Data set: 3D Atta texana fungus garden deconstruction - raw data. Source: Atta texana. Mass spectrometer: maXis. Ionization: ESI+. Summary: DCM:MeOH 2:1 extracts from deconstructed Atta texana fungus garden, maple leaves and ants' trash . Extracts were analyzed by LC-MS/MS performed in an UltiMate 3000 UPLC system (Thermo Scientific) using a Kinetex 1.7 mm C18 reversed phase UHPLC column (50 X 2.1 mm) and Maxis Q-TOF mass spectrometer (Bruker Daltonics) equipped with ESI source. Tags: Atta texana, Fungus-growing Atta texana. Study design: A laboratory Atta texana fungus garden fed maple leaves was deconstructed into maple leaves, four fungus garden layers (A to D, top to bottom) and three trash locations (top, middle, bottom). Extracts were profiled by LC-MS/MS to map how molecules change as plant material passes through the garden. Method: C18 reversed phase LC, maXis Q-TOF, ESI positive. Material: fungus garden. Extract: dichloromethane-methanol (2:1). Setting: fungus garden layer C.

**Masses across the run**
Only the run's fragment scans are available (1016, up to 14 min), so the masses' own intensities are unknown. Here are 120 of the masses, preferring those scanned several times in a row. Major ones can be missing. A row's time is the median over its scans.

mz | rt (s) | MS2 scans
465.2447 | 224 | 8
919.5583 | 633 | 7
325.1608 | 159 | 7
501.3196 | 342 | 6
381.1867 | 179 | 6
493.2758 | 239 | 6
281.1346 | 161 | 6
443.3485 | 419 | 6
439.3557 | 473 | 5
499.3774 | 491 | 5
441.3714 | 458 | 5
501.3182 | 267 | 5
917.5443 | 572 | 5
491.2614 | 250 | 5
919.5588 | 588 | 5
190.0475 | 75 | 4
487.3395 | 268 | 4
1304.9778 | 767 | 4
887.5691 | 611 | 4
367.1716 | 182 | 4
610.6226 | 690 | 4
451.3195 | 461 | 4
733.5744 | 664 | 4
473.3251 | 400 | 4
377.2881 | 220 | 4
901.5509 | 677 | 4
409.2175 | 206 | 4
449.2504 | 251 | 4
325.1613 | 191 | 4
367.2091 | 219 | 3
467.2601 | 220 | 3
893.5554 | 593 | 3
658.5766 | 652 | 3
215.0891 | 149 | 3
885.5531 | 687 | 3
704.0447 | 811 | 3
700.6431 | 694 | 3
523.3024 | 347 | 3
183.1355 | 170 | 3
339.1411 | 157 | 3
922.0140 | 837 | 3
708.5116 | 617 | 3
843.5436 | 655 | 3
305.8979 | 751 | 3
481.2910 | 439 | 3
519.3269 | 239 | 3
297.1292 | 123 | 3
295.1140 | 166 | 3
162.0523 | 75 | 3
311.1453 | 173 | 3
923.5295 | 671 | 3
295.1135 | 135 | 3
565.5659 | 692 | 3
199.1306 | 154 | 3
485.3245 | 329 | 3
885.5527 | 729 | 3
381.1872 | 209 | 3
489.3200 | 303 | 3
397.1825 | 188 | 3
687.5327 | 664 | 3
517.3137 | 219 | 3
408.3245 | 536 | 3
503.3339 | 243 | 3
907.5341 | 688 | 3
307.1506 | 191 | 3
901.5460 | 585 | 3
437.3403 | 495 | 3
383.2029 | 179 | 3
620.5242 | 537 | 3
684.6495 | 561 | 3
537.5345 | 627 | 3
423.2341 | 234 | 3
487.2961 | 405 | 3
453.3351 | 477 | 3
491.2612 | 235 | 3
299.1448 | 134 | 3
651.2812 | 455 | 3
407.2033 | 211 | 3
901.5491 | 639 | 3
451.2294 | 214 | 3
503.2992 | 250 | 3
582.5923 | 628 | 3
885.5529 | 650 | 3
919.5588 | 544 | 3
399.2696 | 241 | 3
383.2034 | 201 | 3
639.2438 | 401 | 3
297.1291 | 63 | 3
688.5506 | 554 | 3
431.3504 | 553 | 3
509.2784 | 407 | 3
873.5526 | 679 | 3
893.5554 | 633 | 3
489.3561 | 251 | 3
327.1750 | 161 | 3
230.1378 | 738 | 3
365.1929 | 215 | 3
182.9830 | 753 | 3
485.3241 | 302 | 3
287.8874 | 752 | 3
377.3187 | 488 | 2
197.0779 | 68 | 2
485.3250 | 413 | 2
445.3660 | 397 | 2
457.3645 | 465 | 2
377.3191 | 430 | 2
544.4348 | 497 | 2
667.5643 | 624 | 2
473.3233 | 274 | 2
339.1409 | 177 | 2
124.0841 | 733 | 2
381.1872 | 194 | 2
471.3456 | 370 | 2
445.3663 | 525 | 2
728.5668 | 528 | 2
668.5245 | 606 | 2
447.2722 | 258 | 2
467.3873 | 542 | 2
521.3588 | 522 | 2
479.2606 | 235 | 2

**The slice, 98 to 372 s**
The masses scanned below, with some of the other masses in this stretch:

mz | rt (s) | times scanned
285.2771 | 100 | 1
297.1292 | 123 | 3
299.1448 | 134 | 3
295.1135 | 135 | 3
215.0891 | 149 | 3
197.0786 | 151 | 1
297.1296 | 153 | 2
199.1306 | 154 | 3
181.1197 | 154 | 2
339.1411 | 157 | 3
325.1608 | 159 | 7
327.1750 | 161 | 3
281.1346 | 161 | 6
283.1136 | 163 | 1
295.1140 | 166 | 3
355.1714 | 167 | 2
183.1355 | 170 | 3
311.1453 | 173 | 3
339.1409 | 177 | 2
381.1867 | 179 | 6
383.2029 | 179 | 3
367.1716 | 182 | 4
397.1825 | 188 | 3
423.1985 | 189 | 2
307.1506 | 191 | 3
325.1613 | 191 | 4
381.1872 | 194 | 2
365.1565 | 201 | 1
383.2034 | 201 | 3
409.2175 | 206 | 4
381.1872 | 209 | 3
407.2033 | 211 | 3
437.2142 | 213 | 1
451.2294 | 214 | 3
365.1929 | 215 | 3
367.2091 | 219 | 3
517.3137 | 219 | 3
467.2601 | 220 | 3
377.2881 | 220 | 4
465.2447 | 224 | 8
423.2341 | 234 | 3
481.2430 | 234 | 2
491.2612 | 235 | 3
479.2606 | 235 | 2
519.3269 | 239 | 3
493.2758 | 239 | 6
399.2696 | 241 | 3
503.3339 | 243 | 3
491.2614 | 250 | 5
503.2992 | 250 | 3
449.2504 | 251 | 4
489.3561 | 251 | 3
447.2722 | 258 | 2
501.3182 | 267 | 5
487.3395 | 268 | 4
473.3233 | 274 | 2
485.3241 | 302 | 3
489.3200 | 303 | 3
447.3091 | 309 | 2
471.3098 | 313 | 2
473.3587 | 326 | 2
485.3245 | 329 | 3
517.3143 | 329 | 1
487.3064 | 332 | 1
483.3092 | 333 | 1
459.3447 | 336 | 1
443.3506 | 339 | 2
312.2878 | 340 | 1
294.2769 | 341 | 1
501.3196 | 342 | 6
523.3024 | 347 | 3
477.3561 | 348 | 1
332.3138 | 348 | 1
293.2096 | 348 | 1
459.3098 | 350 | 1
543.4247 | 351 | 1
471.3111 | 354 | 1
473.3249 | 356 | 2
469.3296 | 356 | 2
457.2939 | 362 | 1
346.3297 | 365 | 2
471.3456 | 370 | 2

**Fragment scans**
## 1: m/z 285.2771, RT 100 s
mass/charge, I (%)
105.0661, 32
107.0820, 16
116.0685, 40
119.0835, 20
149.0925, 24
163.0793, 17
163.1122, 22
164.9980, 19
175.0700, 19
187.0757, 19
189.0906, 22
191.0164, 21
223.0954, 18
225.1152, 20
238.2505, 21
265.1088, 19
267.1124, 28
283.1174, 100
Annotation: Unknown.

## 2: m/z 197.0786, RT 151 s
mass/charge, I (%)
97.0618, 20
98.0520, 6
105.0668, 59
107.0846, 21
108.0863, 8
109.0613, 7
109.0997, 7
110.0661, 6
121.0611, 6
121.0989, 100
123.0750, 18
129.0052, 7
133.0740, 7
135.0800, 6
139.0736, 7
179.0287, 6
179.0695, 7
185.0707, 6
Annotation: Ion formula probably C8H14NaO4+.
Structure candidates for C8H14O4 [M+Na]+, most likely first:
  Dimethyl adipate, COC(=O)CCCCC(=O)OC (31%)
  other (69%)
Assigned peaks:
  m/z 97.0618 C4H10NaO+
  m/z 109.0613 C5H10NaO+ (C3H4O3 lost)
  m/z 139.0736 C6H12NaO2+ (C2H2O2 lost)

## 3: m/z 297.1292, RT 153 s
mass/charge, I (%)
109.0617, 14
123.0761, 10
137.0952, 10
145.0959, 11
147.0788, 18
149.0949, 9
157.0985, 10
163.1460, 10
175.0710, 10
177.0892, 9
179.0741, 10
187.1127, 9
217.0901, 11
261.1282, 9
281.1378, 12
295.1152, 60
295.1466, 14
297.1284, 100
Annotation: Unknown.

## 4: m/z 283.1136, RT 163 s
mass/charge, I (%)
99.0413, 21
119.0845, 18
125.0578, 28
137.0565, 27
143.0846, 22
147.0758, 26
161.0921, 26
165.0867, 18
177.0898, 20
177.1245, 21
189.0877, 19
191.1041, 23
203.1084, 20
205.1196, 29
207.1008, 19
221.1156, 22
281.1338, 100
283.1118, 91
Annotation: Precursor loses C6H10O4 to 137.0565. By mass alone: 161.0921 C6H13N2O3+, 147.0758 C5H11N2O3+, 143.0846 C11H11+.

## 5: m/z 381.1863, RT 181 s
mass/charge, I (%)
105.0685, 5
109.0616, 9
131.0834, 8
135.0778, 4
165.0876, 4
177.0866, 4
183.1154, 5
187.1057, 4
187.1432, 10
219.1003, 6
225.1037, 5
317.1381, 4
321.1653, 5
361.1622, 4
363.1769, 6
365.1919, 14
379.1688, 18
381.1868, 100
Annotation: Ion formula probably C18H30NaO7+. This scan alone may not settle the call.

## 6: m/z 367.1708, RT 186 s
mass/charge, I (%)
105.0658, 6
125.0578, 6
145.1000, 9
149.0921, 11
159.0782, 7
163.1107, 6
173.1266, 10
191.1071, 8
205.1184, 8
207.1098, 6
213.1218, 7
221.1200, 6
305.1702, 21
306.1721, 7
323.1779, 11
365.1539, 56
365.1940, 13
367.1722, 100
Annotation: Ion formula probably C17H28NaO7+. This scan alone may not settle the call.

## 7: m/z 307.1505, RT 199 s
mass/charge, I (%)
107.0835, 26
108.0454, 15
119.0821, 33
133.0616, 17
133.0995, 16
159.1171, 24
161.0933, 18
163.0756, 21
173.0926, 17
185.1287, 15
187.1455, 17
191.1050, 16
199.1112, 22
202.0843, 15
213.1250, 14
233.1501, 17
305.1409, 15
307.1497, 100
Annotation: Ion formula probably C15H24NaO5+.
Assigned peaks:
  m/z 133.0616 C7H10NaO+
  m/z 159.1171 C12H15+
  m/z 161.0933 C9H14NaO+
  m/z 163.0756 C10H11O2+
  m/z 173.0926 C10H14NaO+
  m/z 191.1050 C10H16NaO2+
  m/z 199.1112 C14H15O+
  m/z 213.1250 C13H18NaO+ (C2H6O4 lost)
  m/z 233.1501 C13H22NaO2+ (C2H2O3 lost)
  m/z 307.1497 C15H24NaO5+ precursor

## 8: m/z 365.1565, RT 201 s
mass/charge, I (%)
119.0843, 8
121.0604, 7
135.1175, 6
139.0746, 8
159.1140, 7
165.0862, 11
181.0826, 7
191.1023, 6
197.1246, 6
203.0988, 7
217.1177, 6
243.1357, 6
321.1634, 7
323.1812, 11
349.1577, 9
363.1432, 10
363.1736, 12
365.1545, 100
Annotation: Ion formula probably C17H26NaO7+.

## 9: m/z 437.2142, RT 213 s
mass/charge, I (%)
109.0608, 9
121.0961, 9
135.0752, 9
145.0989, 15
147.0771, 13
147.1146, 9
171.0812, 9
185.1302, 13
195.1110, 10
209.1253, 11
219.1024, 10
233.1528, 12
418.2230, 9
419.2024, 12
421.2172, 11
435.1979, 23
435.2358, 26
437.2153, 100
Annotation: Ion formula probably C21H34NaO8+.

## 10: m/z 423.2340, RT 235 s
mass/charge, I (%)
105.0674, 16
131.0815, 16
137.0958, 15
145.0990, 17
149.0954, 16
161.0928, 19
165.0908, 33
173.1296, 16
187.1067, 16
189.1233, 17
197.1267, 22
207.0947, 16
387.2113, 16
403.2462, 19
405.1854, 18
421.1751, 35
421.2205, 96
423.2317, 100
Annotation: By mass alone: 131.0815 C5H11N2O2+.

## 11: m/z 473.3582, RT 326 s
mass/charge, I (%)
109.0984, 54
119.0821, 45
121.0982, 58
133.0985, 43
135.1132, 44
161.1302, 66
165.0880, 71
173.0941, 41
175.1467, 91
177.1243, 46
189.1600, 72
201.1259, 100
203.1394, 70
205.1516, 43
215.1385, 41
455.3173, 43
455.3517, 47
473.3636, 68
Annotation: Not annotated.

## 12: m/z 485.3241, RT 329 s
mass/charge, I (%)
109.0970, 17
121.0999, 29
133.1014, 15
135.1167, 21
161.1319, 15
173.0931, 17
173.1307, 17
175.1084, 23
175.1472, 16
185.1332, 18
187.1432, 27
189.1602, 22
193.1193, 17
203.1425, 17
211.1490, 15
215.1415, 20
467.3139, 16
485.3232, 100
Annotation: The ion is C30H45O5+.

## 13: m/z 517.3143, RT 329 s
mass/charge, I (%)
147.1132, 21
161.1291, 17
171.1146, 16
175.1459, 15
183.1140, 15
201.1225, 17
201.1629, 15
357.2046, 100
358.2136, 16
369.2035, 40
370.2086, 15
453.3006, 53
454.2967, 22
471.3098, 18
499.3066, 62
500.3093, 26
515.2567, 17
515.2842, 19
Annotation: The ion is C30H45O7+. This scan alone may not settle the call.

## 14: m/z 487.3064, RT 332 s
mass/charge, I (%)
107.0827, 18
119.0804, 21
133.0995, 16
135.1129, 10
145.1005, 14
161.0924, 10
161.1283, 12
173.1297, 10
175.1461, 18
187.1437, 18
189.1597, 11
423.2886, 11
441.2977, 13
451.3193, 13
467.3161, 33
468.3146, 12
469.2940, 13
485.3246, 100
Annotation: Ion formula probably C29H43O6+. Some main peaks are unassigned, so the spectrum may be mixed.

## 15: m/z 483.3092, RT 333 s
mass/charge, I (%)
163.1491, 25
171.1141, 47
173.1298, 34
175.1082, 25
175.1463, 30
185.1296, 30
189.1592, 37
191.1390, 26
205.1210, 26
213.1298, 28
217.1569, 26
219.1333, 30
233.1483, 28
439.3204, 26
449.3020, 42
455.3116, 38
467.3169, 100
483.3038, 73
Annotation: Precursor loses CO2 to 439.3204.

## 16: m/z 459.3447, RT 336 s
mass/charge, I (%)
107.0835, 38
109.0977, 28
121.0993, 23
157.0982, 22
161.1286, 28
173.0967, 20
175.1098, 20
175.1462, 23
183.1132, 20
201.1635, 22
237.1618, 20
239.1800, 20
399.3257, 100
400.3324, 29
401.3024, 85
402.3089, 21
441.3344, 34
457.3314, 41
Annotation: The ion is C29H47O4+. This scan alone may not settle the call.

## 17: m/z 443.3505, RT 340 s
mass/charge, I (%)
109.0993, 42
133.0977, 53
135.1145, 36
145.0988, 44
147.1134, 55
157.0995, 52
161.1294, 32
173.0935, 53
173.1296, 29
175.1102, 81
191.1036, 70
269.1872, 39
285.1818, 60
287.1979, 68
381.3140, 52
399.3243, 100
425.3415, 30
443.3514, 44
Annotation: Precursor loses H2O to 425.3415.

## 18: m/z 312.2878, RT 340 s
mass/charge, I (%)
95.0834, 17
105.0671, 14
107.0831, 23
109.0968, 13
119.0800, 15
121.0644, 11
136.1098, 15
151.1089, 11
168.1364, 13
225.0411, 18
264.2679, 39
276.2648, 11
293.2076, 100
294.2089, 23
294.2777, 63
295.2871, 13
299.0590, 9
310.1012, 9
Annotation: The ion is C19H38NO2+. Some main peaks are unassigned, so the spectrum may be mixed.

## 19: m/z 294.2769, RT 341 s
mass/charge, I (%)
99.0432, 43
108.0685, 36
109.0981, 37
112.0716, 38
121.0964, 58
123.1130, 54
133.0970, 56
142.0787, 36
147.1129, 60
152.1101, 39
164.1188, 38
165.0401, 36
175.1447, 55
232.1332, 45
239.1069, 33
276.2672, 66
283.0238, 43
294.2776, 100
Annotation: The ion is C19H36NO+. This scan alone may not settle the call.

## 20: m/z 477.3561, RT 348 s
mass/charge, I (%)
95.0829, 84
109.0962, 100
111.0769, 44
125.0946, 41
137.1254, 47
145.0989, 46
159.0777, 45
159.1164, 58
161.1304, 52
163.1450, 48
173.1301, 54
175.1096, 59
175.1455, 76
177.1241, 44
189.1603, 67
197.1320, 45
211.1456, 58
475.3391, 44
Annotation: Ion formula probably C29H49O5+. Some main peaks are unassigned, so the spectrum may be mixed.

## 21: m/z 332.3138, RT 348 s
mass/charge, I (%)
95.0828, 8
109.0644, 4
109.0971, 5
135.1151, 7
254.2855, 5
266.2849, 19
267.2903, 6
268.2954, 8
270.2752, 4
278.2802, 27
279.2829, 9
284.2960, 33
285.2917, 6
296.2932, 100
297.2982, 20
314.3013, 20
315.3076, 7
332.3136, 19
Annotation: Likely formula C19H41NO3 ([M+H]+, ion C19H42NO3+). This scan alone may not settle the call.
Assigned peaks:
  m/z 266.2849 C18H36N+
  m/z 284.2960 C18H38NO+ (CH4O2 lost)
  m/z 296.2932 C19H38NO+ (2 H2O lost)
  m/z 332.3136 C19H42NO3+ precursor

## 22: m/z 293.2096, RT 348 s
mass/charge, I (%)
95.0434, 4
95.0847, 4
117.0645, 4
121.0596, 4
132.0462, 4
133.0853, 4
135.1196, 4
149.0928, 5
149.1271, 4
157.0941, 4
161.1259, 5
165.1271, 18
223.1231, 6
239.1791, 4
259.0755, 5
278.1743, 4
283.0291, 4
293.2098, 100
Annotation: Ion formula probably C18H29O3+. This scan alone may not settle the call.

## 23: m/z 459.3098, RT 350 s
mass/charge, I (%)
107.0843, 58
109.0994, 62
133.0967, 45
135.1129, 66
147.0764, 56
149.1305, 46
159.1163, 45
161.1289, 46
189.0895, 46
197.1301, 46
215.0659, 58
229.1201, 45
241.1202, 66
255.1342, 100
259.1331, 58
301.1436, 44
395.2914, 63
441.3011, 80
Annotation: The ion is C28H43O5+. This scan alone may not settle the call. Some main peaks are unassigned, so the spectrum may be mixed.

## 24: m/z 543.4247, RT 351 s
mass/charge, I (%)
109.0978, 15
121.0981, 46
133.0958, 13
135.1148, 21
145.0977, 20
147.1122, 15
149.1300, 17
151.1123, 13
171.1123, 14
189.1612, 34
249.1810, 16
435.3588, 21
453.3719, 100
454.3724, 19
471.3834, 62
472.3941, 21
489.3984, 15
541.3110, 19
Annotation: By mass alone: 151.1123 C10H15O+, 147.1122 C6H15N2O2+.

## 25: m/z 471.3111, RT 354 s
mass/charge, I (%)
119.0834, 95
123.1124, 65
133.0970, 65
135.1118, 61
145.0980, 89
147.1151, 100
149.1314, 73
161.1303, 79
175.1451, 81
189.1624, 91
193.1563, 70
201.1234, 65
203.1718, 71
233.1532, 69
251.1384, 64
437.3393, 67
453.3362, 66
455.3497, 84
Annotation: Ion formula probably C29H43O5+. Some main peaks are unassigned, so the spectrum may be mixed.

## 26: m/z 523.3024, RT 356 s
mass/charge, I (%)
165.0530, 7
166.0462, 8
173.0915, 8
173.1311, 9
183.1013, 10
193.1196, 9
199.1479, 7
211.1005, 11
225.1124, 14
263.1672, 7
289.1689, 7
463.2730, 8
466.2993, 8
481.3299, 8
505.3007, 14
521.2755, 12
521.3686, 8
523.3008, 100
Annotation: Ion formula probably C30H44NaO6+.

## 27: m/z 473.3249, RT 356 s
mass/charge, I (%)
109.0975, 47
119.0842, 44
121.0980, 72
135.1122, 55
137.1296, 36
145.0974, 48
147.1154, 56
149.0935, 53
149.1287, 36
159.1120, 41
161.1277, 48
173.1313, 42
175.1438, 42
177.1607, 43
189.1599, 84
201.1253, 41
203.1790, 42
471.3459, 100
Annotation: The ion is C29H45O5+. This scan alone may not settle the call. Some main peaks are unassigned, so the spectrum may be mixed.

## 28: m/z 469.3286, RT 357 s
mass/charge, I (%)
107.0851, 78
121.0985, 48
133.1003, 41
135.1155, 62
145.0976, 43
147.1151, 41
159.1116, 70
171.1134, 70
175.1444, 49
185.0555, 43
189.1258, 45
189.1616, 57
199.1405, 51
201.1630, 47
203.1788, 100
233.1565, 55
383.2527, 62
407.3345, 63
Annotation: Ion formula probably C30H45O4+. Some main peaks are unassigned, so the spectrum may be mixed.

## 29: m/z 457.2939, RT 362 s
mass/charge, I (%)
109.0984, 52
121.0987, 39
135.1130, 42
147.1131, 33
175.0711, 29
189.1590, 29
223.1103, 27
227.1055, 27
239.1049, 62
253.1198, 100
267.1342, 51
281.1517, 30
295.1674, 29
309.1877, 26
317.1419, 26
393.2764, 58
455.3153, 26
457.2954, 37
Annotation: The ion is C28H41O5+. This scan alone may not settle the call. Some main peaks are unassigned, so the spectrum may be mixed.

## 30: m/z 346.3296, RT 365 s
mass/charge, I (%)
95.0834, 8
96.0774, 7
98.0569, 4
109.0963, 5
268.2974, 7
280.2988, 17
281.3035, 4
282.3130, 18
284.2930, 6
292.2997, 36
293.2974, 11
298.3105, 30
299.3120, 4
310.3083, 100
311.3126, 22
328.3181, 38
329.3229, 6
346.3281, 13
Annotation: The ion is C20H44NO3+. This scan alone may not settle the call.

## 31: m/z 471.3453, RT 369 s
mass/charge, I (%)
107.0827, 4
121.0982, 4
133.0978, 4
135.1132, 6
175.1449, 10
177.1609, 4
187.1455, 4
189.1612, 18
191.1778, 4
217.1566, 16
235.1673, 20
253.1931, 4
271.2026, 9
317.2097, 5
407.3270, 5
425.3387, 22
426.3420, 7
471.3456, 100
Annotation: The ion is C30H47O4+. This scan alone may not settle the call.

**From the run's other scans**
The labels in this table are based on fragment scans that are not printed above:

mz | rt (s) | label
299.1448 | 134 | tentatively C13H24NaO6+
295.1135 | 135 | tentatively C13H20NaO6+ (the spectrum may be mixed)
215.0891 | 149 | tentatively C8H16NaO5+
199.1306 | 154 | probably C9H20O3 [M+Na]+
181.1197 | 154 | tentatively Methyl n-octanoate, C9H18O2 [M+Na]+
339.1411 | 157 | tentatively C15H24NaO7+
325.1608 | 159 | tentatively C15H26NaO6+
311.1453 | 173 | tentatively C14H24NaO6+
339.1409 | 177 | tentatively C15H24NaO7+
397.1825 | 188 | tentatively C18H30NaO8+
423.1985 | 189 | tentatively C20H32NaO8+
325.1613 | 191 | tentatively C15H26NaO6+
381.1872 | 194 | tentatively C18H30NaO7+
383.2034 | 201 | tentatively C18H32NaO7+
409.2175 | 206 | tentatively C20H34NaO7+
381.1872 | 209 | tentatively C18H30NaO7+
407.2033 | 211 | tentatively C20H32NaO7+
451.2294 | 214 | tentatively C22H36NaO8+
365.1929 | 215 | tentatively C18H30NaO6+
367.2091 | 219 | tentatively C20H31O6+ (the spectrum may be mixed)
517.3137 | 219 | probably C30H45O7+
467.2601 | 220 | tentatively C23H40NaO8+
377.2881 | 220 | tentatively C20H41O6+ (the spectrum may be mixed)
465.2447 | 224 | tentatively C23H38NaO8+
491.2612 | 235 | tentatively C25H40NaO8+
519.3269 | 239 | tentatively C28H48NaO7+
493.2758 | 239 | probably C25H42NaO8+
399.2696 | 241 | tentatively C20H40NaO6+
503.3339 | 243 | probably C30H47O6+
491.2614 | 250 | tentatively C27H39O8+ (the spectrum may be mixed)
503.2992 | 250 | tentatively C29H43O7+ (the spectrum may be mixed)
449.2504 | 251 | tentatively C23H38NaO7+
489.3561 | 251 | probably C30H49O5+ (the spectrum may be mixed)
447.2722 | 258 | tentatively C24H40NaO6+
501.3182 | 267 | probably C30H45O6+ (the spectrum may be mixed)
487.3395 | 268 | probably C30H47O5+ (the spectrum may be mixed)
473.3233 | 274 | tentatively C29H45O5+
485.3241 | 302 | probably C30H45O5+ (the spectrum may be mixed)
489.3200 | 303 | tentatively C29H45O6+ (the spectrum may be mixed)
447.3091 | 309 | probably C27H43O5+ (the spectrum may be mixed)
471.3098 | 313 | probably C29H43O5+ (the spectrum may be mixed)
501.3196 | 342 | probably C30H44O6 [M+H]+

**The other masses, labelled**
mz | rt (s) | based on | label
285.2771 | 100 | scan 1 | unassigned
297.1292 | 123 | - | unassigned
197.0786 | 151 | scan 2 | tentatively C8H14NaO4+
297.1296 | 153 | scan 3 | unassigned
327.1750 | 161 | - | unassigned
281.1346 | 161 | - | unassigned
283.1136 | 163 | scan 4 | unassigned
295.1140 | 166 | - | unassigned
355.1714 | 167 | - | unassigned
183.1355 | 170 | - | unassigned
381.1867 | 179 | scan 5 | tentatively C18H30NaO7+
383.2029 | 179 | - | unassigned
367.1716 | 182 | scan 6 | tentatively C17H28NaO7+
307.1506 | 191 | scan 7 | tentatively C15H24NaO5+
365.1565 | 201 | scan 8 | tentatively C17H26NaO7+
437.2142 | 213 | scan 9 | tentatively C21H34NaO8+
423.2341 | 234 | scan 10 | unassigned
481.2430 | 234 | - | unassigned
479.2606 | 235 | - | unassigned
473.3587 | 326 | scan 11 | unassigned
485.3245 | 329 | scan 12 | probably C30H45O5+
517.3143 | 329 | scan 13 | probably C30H45O7+
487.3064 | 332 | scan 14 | tentatively C29H43O6+ (the spectrum may be mixed)
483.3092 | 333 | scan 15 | unassigned
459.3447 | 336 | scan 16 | probably C29H47O4+
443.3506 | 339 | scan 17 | unassigned
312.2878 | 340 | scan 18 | probably C19H38NO2+ (the spectrum may be mixed)
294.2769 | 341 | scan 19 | probably C19H36NO+
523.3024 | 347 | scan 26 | tentatively C30H44NaO6+
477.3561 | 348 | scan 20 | tentatively C29H49O5+ (the spectrum may be mixed)
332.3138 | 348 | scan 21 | probably C19H41NO3 [M+H]+
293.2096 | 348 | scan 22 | tentatively C18H29O3+
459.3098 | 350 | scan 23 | probably C28H43O5+ (the spectrum may be mixed)
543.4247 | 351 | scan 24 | unassigned
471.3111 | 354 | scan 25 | tentatively C29H43O5+ (the spectrum may be mixed)
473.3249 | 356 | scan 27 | probably C29H45O5+ (the spectrum may be mixed)
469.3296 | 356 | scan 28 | tentatively C30H45O4+ (the spectrum may be mixed)
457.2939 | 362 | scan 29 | probably C28H41O5+ (the spectrum may be mixed)
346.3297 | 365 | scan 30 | probably C20H44NO3+
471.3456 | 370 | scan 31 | probably C30H47O4+